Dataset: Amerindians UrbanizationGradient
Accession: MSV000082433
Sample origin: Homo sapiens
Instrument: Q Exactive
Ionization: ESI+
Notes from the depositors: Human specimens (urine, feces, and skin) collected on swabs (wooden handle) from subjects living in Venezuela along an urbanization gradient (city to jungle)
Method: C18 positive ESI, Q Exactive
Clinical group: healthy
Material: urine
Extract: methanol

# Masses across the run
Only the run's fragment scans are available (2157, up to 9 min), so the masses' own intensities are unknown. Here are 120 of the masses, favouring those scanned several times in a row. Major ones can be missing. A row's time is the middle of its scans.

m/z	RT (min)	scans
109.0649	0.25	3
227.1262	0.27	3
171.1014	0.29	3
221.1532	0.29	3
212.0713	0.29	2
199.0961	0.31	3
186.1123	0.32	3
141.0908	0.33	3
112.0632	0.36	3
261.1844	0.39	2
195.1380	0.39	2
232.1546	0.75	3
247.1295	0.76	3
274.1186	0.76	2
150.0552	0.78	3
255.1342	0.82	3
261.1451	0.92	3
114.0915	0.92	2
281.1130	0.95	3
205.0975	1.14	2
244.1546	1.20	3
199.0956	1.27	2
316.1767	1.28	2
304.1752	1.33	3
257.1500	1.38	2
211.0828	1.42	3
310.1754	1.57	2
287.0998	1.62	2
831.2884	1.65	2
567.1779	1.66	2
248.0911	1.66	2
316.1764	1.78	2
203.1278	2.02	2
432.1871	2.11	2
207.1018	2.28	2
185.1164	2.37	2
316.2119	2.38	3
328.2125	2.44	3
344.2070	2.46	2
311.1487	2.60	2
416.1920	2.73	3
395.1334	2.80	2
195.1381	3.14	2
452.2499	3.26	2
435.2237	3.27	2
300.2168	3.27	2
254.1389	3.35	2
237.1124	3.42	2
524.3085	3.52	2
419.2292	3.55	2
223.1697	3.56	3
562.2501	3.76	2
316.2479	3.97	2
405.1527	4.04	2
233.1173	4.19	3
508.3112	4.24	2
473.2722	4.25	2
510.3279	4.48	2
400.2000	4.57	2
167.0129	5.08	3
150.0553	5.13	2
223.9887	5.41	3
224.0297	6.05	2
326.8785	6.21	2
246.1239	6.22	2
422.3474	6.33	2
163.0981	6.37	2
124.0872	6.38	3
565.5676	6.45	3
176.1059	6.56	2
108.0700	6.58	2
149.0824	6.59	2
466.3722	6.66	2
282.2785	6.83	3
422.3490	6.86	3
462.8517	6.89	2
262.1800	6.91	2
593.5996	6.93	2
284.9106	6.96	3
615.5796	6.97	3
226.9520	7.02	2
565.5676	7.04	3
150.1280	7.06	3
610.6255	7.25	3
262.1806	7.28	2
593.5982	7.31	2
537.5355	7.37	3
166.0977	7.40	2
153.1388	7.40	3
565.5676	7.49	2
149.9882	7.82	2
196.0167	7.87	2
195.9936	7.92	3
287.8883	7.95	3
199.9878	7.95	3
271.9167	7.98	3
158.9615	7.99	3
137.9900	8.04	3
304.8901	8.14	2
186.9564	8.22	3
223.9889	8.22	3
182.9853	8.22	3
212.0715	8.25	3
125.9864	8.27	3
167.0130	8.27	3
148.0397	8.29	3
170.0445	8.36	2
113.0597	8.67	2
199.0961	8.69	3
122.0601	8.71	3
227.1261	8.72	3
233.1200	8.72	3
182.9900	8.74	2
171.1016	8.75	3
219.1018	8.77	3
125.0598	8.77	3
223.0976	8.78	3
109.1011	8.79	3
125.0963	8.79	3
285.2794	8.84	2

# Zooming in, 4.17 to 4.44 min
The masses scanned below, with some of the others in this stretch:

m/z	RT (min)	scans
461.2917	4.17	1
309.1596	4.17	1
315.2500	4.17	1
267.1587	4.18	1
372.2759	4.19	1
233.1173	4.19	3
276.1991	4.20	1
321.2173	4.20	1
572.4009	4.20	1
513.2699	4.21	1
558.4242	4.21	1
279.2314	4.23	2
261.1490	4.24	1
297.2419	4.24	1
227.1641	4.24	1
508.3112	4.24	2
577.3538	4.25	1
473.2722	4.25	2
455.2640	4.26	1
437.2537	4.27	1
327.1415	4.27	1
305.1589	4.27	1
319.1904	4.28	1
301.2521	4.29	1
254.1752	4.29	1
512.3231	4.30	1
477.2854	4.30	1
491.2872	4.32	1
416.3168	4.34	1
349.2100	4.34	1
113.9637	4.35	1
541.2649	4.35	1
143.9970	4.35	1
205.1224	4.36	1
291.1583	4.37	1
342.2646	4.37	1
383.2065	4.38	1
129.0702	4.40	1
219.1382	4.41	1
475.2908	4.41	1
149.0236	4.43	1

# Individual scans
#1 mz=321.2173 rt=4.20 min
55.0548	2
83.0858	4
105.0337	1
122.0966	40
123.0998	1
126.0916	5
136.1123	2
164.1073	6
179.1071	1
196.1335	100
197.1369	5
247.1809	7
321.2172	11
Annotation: C18H29N2O3+; most likely C18H28N2O3 as [M+H]+. No structure assigned.
Peaks:
- m/z 122.0966 C8H12N+
- m/z 126.0916 C7H12NO+
- m/z 164.1073 C10H14NO+
- m/z 196.1335 C11H18NO2+
- m/z 247.1809 C15H23N2O+
- m/z 321.2172 precursor

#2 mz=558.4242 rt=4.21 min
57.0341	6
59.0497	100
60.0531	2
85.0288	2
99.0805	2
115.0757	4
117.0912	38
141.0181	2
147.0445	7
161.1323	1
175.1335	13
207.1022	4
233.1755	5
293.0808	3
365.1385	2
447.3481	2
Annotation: PPG (9), CC(O)COC(C)COC(C)COC(C)COC(C)COC(C)COC(C)COC(C)COC(C)CO; C27H56O10, [M+NH4]+. No standard was run. Class: Organooxygen compounds.
Peaks:
- m/z 57.0341 C3H5O+
- m/z 59.0497 C3H7O+
- m/z 117.0912 C6H13O2+
- m/z 147.0445 C9H7O2+
- m/z 175.1335 C9H19O3+
- m/z 207.1022 C12H15O3+
- m/z 233.1755 C12H25O4+
Ranked candidates for C27H56O10 [M+NH4]+:
- PPG (9), CC(O)COC(C)COC(C)COC(C)COC(C)COC(C)COC(C)COC(C)COC(C)CO, p=0.96
- something else, p=0.04

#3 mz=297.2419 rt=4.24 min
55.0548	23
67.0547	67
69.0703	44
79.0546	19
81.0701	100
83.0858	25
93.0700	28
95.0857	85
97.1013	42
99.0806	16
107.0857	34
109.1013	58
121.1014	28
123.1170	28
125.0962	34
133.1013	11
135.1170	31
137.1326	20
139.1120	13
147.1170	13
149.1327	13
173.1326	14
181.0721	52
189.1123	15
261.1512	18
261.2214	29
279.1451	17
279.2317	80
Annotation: Ion formula C18H33O3+; adduct and structure open.
Peaks:
- m/z 55.0548 C4H7+
- m/z 67.0547 C5H7+
- m/z 69.0703 C5H9+
- m/z 79.0546 C6H7+
- m/z 81.0701 C6H9+
- m/z 83.0858 C6H11+
- m/z 93.0700 C7H9+
- m/z 95.0857 C7H11+
- m/z 97.1013 C7H13+
- m/z 99.0806 C6H11O+
- m/z 107.0857 C8H11+
- m/z 109.1013 C8H13+
- m/z 121.1014 C9H13+
- m/z 123.1170 C9H15+
- m/z 125.0962 C8H13O+
- m/z 133.1013 C10H13+
- m/z 135.1170 C10H15+
- m/z 137.1326 C10H17+
- m/z 139.1120 C9H15O+
- m/z 147.1170 C11H15+
- m/z 149.1327 C11H17+
- m/z 261.2214 C18H29O+
- m/z 279.2317 C18H31O2+

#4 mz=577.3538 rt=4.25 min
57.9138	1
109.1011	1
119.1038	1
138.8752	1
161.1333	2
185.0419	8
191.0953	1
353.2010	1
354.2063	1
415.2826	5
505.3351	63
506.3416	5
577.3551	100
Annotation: C27H54NaO11+; most likely C27H54O11 as [M+Na]+. No structure assigned. Another ion of the same compound would help confirm this.
Peaks:
- m/z 185.0419 C6H10NaO5+
- m/z 577.3551 precursor

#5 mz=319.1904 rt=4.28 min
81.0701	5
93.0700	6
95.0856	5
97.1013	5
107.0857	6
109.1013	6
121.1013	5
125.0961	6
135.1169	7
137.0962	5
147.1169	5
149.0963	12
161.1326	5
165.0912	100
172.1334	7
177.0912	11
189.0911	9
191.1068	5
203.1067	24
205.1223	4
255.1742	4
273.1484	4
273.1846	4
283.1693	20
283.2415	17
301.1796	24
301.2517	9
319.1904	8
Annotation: Ion formula C19H27O4+; adduct and structure open.
Peaks:
- m/z 81.0701 C6H9+
- m/z 93.0700 C7H9+
- m/z 95.0856 C7H11+
- m/z 97.1013 C7H13+
- m/z 107.0857 C8H11+
- m/z 109.1013 C8H13+
- m/z 121.1013 C9H13+
- m/z 125.0961 C8H13O+
- m/z 135.1169 C10H15+
- m/z 137.0962 C9H13O+
- m/z 147.1169 C11H15+
- m/z 149.0963 C10H13O+
- m/z 161.1326 C12H17+
- m/z 165.0912 C10H13O2+
- m/z 177.0912 C11H13O2+
- m/z 189.0911 C12H13O2+
- m/z 191.1068 C12H15O2+
- m/z 203.1067 C13H15O2+
- m/z 205.1223 C13H17O2+
- m/z 273.1484 C17H21O3+
- m/z 273.1846 C18H25O2+
- m/z 283.1693 C19H23O2+
- m/z 301.1796 C19H25O3+
- m/z 319.1904 precursor

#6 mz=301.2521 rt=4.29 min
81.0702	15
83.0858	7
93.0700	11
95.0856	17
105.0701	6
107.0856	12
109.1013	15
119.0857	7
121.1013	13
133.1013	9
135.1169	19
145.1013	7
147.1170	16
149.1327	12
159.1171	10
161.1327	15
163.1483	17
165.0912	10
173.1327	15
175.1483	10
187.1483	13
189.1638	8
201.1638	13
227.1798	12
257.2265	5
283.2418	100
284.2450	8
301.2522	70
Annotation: Ion formula C21H33O+; adduct and structure open. Class: Steroids and steroid derivatives.
Peaks:
- m/z 81.0702 C6H9+
- m/z 83.0858 C6H11+
- m/z 93.0700 C7H9+
- m/z 95.0856 C7H11+
- m/z 105.0701 C8H9+
- m/z 107.0856 C8H11+
- m/z 109.1013 C8H13+
- m/z 119.0857 C9H11+
- m/z 121.1013 C9H13+
- m/z 133.1013 C10H13+
- m/z 135.1169 C10H15+
- m/z 145.1013 C11H13+
- m/z 147.1170 C11H15+
- m/z 149.1327 C11H17+
- m/z 159.1171 C12H15+
- m/z 161.1327 C12H17+
- m/z 163.1483 C12H19+
- m/z 173.1327 C13H17+
- m/z 175.1483 C13H19+
- m/z 187.1483 C14H19+
- m/z 189.1638 C14H21+
- m/z 201.1638 C15H21+
- m/z 227.1798 C17H23+
- m/z 257.2265 C19H29+
- m/z 283.2418 C21H31+
- m/z 301.2522 precursor

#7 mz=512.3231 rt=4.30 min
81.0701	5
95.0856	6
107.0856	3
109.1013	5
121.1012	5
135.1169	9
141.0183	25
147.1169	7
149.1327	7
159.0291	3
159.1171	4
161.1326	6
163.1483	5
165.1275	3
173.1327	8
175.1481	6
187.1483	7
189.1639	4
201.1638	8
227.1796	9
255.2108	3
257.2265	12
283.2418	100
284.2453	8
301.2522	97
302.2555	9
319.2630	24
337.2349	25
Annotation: C27H46NO8+; most likely C27H42O8 as [M+NH4]+. No structure assigned. Class: Steroids and steroid derivatives.
Peaks:
- m/z 81.0701 C6H9+
- m/z 95.0856 C7H11+
- m/z 109.1013 C8H13+
- m/z 121.1012 C9H13+
- m/z 135.1169 C10H15+
- m/z 141.0183 C6H5O4+
- m/z 147.1169 C11H15+
- m/z 149.1327 C11H17+
- m/z 159.1171 C12H15+
- m/z 161.1326 C12H17+
- m/z 163.1483 C12H19+
- m/z 173.1327 C13H17+
- m/z 175.1481 C13H19+
- m/z 187.1483 C14H19+
- m/z 201.1638 C15H21+
- m/z 227.1796 C17H23+
- m/z 257.2265 C19H29+
- m/z 283.2418 C21H31+
- m/z 301.2522 C21H33O+
- m/z 319.2630 C21H35O2+
Ranked candidates for C27H42O8 [M+NH4]+:
- CC(=O)C1CCC2C3CCC4CC(OC5OC(C(=O)O)C(O)C(O)C5O)CCC4(C)C3CCC12C (in silico), p=0.19
- something else, p=0.81

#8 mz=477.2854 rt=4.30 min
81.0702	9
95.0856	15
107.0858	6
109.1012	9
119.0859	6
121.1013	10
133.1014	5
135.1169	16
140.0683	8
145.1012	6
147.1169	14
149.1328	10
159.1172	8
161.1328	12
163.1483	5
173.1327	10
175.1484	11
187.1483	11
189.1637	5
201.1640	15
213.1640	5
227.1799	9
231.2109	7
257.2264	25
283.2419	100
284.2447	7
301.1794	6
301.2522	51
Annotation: Elutes with scan 7, and the two masses fit one molecule, C27H42O8, as [M+NH4]+ there and [M+H-H2O]+ here. The ion is then C27H41O7+.
Peaks:
- m/z 81.0702 C6H9+
- m/z 95.0856 C7H11+
- m/z 107.0858 C8H11+
- m/z 109.1012 C8H13+
- m/z 119.0859 C9H11+
- m/z 121.1013 C9H13+
- m/z 133.1014 C10H13+
- m/z 135.1169 C10H15+
- m/z 145.1012 C11H13+
- m/z 147.1169 C11H15+
- m/z 149.1328 C11H17+
- m/z 159.1172 C12H15+
- m/z 161.1328 C12H17+
- m/z 163.1483 C12H19+
- m/z 173.1327 C13H17+
- m/z 175.1484 C13H19+
- m/z 187.1483 C14H19+
- m/z 189.1637 C14H21+
- m/z 201.1640 C15H21+
- m/z 213.1640 C16H21+
- m/z 227.1799 C17H23+
- m/z 283.2419 C21H31+
- m/z 301.2522 C21H33O+

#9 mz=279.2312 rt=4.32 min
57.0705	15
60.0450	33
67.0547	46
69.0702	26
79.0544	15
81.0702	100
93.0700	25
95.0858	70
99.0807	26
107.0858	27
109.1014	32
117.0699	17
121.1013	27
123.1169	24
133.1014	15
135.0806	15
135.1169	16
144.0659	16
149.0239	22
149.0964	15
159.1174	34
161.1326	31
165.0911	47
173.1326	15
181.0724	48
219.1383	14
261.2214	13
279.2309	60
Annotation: Ion formula C18H31O2+; adduct and structure open.
Peaks:
- m/z 57.0705 C4H9+
- m/z 67.0547 C5H7+
- m/z 69.0702 C5H9+
- m/z 79.0544 C6H7+
- m/z 81.0702 C6H9+
- m/z 93.0700 C7H9+
- m/z 95.0858 C7H11+
- m/z 99.0807 C6H11O+
- m/z 107.0858 C8H11+
- m/z 109.1014 C8H13+
- m/z 117.0699 C9H9+
- m/z 121.1013 C9H13+
- m/z 123.1169 C9H15+
- m/z 133.1014 C10H13+
- m/z 135.0806 C9H11O+
- m/z 135.1169 C10H15+
- m/z 149.0964 C10H13O+
- m/z 161.1326 C12H17+
- m/z 165.0911 C10H13O2+
- m/z 261.2214 C18H29O+
- m/z 279.2309 precursor

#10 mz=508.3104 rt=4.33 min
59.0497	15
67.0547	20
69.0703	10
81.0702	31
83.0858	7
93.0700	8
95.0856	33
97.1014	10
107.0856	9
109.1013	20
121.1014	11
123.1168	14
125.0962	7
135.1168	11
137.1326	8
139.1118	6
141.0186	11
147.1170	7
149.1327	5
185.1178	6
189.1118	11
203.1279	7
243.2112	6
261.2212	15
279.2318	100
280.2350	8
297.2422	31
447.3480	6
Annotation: C24H46NO10+; most likely C24H42O10 as [M+NH4]+. No structure assigned. Class: Fatty Acyls.
Peaks:
- m/z 59.0497 C3H7O+
- m/z 67.0547 C5H7+
- m/z 69.0703 C5H9+
- m/z 81.0702 C6H9+
- m/z 83.0858 C6H11+
- m/z 93.0700 C7H9+
- m/z 95.0856 C7H11+
- m/z 97.1014 C7H13+
- m/z 107.0856 C8H11+
- m/z 109.1013 C8H13+
- m/z 121.1014 C9H13+
- m/z 123.1168 C9H15+
- m/z 125.0962 C8H13O+
- m/z 135.1168 C10H15+
- m/z 137.1326 C10H17+
- m/z 139.1118 C9H15O+
- m/z 141.0186 C6H5O4+
- m/z 147.1170 C11H15+
- m/z 149.1327 C11H17+
- m/z 185.1178 C10H17O3+
- m/z 189.1118 C9H17O4+
- m/z 203.1279 C10H19O4+
- m/z 243.2112 C18H27+
- m/z 261.2212 C18H29O+
- m/z 279.2318 C18H31O2+
- m/z 297.2422 C18H33O3+
Ranked candidates for C24H42O10 [M+NH4]+:
- 12-Hydroxy-13-O-glucuronoside-octadec-9Z-enoate, CCCCCC(O)C(CC=CCCCCCCCC(=O)O)OC1OC(C(=O)O)C(O)C(O)C1O, p=0.11
- 12-O-Glucuronoside-13-hydroxyoctadec-9Z-enoate, CCCCCC(OC1OC(C(=O)O)C(O)C(O)C1O)C(O)CC=CCCCCCCCC(=O)O, p=0.11
- 9-Hydroxy-10-O-glucuronoside-12Z-octadecenoate, CCCCCC=CCC(OC1OC(C(=O)O)C(O)C(O)C1O)C(O)CCCCCCCC(=O)O, p=0.06
- 10-Hydroxy-octadec-12Z-enoate-9-glucuronide, CCCCCC=CCC(O)C(CCCCCCCC(=O)O)OC1OC(C(=O)O)C(O)C(O)C1O, p=0.04
- something else, p=0.68

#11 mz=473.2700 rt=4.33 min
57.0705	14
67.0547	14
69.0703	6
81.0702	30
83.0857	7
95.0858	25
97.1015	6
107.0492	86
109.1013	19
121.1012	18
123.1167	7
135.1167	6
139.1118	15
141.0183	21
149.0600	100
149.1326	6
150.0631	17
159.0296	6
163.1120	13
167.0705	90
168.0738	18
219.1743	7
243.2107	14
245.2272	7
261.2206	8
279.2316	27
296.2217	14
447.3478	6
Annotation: Fragments with one fitting formula: 149.1326 C11H17+, 135.1167 C10H15+, 123.1167 C9H15+, 121.1012 C9H13+, 109.1013 C8H13+, 97.1015 C7H13+, 95.0858 C7H11+, 83.0857 C6H11+, 81.0702 C6H9+, 69.0703 C5H9+, 67.0547 C5H7+, 57.0705 C4H9+.

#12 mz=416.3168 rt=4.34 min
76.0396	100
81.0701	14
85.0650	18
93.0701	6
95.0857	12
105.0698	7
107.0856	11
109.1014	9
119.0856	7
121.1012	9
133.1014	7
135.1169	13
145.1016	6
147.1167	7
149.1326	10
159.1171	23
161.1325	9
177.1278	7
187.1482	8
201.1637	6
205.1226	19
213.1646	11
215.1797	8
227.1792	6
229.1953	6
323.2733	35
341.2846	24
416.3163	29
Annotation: Ion formula C26H42NO3+; adduct and structure open. Class: Steroids and steroid derivatives.
Peaks:
- m/z 76.0396 C2H6NO2+
- m/z 81.0701 C6H9+
- m/z 85.0650 C5H9O+
- m/z 93.0701 C7H9+
- m/z 95.0857 C7H11+
- m/z 105.0698 C8H9+
- m/z 107.0856 C8H11+
- m/z 109.1014 C8H13+
- m/z 119.0856 C9H11+
- m/z 121.1012 C9H13+
- m/z 133.1014 C10H13+
- m/z 135.1169 C10H15+
- m/z 145.1016 C11H13+
- m/z 147.1167 C11H15+
- m/z 149.1326 C11H17+
- m/z 159.1171 C12H15+
- m/z 161.1325 C12H17+
- m/z 177.1278 C12H17O+
- m/z 187.1482 C14H19+
- m/z 201.1637 C15H21+
- m/z 205.1226 C13H17O2+
- m/z 213.1646 C16H21+
- m/z 215.1797 C16H23+
- m/z 227.1792 C17H23+
- m/z 229.1953 C17H25+
- m/z 323.2733 C24H35+
- m/z 341.2846 C24H37O+
- m/z 416.3163 precursor

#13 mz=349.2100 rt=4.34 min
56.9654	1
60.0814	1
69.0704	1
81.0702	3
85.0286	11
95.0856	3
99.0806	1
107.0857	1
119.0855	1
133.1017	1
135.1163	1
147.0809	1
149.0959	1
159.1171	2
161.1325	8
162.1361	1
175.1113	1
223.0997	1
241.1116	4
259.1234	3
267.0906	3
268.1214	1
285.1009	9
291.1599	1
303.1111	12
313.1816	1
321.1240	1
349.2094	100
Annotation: Fragments with one fitting formula: 161.1325 C12H17+, 135.1163 C10H15+, 133.1017 C10H13+, 119.0855 C9H11+, 107.0857 C8H11+, 95.0856 C7H11+, 85.0286 C4H5O2+, 81.0702 C6H9+, 69.0704 C5H9+, 60.0814 C3H10N+.

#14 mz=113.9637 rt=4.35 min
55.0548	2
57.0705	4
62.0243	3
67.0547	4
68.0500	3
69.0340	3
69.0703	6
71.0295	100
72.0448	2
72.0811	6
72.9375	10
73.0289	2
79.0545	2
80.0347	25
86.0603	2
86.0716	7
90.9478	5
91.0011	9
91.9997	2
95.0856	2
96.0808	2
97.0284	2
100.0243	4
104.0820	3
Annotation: No annotation.

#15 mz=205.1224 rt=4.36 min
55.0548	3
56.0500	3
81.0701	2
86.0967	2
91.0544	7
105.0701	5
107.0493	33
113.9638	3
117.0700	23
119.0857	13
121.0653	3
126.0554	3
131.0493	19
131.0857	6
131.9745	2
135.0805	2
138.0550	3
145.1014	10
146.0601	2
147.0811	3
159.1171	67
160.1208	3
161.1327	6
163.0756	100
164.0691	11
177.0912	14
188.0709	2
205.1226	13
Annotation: Ion formula C13H17O2+; adduct and structure open.
Peaks:
- m/z 91.0544 C7H7+
- m/z 105.0701 C8H9+
- m/z 107.0493 C7H7O+
- m/z 117.0700 C9H9+
- m/z 119.0857 C9H11+
- m/z 131.0493 C9H7O+
- m/z 131.0857 C10H11+
- m/z 145.1014 C11H13+
- m/z 159.1171 C12H15+
- m/z 161.1327 C12H17+
- m/z 163.0756 C10H11O2+
- m/z 177.0912 C11H13O2+
- m/z 205.1226 precursor
Ranked candidates:
- 2-Hydroxyibuprofen, CC(C(=O)O)c1ccc(CC(C)(C)O)cc1 as [M+H-H2O]+, p=0.28
- 3-Isovalidene-3alpha,4-dihydrophthalide, CC(C)CC=C1OC(=O)C2=CC=CCC12 as [M+H]+, p=0.05
- something else, p=0.67

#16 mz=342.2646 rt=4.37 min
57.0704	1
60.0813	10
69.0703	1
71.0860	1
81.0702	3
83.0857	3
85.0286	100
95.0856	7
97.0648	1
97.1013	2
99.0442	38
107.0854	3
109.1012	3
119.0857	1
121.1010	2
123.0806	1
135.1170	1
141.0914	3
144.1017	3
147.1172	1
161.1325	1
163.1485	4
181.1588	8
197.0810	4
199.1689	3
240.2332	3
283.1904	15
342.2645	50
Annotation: Fragments are those of a acylcarnitine. Mass fits CAR 12:1, C19H35NO4, as [M+H]+.
Peaks:
- m/z 60.0813 C3H10N+
- m/z 85.0286 C4H5O2+
- m/z 95.0856 C7H11+
- m/z 99.0442 C5H7O2+
- m/z 181.1588 C12H21O+
- m/z 283.1904 C16H27O4+
- m/z 342.2645 precursor

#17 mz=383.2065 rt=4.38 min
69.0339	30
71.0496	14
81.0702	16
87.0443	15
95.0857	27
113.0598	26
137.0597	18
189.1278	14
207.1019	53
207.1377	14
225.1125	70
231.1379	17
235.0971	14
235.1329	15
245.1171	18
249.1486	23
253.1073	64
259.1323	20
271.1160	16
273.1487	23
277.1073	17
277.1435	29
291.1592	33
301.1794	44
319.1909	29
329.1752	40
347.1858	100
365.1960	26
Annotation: Formula only (level 4): ion C20H31O7+; adduct uncertain.
Peaks:
- m/z 69.0339 C4H5O+
- m/z 71.0496 C4H7O+
- m/z 81.0702 C6H9+
- m/z 87.0443 C4H7O2+
- m/z 95.0857 C7H11+
- m/z 113.0598 C6H9O2+
- m/z 137.0597 C8H9O2+
- m/z 189.1278 C13H17O+
- m/z 207.1019 C12H15O3+
- m/z 207.1377 C13H19O2+
- m/z 225.1125 C12H17O4+
- m/z 231.1379 C15H19O2+
- m/z 235.0971 C13H15O4+
- m/z 235.1329 C14H19O3+
- m/z 249.1486 C15H21O3+
- m/z 253.1073 C13H17O5+
- m/z 273.1487 C17H21O3+
- m/z 277.1435 C16H21O4+
- m/z 291.1592 C17H23O4+
- m/z 301.1794 C19H25O3+
- m/z 319.1909 C19H27O4+
- m/z 329.1752 C20H25O4+
- m/z 347.1858 C20H27O5+
- m/z 365.1960 C20H29O6+

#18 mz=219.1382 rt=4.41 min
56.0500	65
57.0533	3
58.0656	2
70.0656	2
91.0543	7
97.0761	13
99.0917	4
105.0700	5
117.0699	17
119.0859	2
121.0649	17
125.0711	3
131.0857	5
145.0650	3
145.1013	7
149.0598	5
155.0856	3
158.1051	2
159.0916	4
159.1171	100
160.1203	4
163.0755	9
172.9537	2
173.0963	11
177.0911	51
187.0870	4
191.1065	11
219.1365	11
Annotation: Ion formula C14H19O2+; adduct and structure open.
Peaks:
- m/z 91.0543 C7H7+
- m/z 105.0700 C8H9+
- m/z 117.0699 C9H9+
- m/z 121.0649 C8H9O+
- m/z 131.0857 C10H11+
- m/z 145.1013 C11H13+
- m/z 149.0598 C9H9O2+
- m/z 159.1171 C12H15+
- m/z 163.0755 C10H11O2+
- m/z 173.0963 C12H13O+
- m/z 177.0911 C11H13O2+
- m/z 191.1065 C12H15O2+
- m/z 219.1365 precursor

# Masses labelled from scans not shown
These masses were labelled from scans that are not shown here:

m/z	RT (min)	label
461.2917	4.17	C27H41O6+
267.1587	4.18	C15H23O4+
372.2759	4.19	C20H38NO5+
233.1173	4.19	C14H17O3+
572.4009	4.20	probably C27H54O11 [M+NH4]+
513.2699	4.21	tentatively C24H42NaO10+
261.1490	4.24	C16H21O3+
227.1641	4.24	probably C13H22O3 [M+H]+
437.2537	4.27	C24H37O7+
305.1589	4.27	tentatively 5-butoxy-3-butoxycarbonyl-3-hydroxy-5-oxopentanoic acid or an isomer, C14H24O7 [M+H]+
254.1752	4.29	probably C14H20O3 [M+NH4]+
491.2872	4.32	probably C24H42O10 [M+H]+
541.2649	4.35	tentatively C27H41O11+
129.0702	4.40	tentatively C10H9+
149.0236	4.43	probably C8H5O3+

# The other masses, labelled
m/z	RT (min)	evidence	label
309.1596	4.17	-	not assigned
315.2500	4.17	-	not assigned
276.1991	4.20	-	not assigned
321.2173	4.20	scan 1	probably C18H28N2O3 [M+H]+
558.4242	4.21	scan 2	PPG (9), C27H56O10 [M+NH4]+, usually a lab contaminant
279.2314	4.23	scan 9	C18H31O2+
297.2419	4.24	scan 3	C18H33O3+
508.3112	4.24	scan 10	probably C24H42O10 [M+NH4]+
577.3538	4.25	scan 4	probably C27H54O11 [M+Na]+
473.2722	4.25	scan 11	not assigned
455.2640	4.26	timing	probably [M+H-2H2O]+ of the molecule that gives 508.3112 (C24H42O10)
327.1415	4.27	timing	probably [M+Na]+ of the molecule that gives 305.1589 (C14H24O7)
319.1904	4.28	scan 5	C19H27O4+
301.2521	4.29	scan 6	C21H33O+
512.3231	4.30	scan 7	probably C27H42O8 [M+NH4]+
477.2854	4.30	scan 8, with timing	probably [M+H-H2O]+ of the molecule that gives 512.3231 (C27H42O8)
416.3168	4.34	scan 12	C26H42NO3+
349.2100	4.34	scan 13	not assigned
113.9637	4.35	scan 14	not assigned
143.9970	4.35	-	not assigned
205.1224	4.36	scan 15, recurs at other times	C13H17O2+ (perhaps background, or a peak's tail)
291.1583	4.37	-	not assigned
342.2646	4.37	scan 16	CAR 12:1, C19H35NO4 [M+H]+
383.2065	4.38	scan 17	C20H31O7+
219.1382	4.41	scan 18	C14H19O2+
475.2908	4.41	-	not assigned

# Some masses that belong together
- At 4.24 min, 2 masses probably come from one molecule, C24H42O10: 508.3112 [M+NH4]+ and 455.2640 [M+H-2H2O]+.
- At 4.27 min, 2 masses probably come from one molecule, tentatively 5-butoxy-3-butoxycarbonyl-3-hydroxy-5-oxopentanoic acid or an isomer (C14H24O7): 305.1589 [M+H]+ and 327.1415 [M+Na]+.
- At 4.30 min, 2 masses probably come from one molecule, C27H42O8: 512.3231 [M+NH4]+ and 477.2854 [M+H-H2O]+.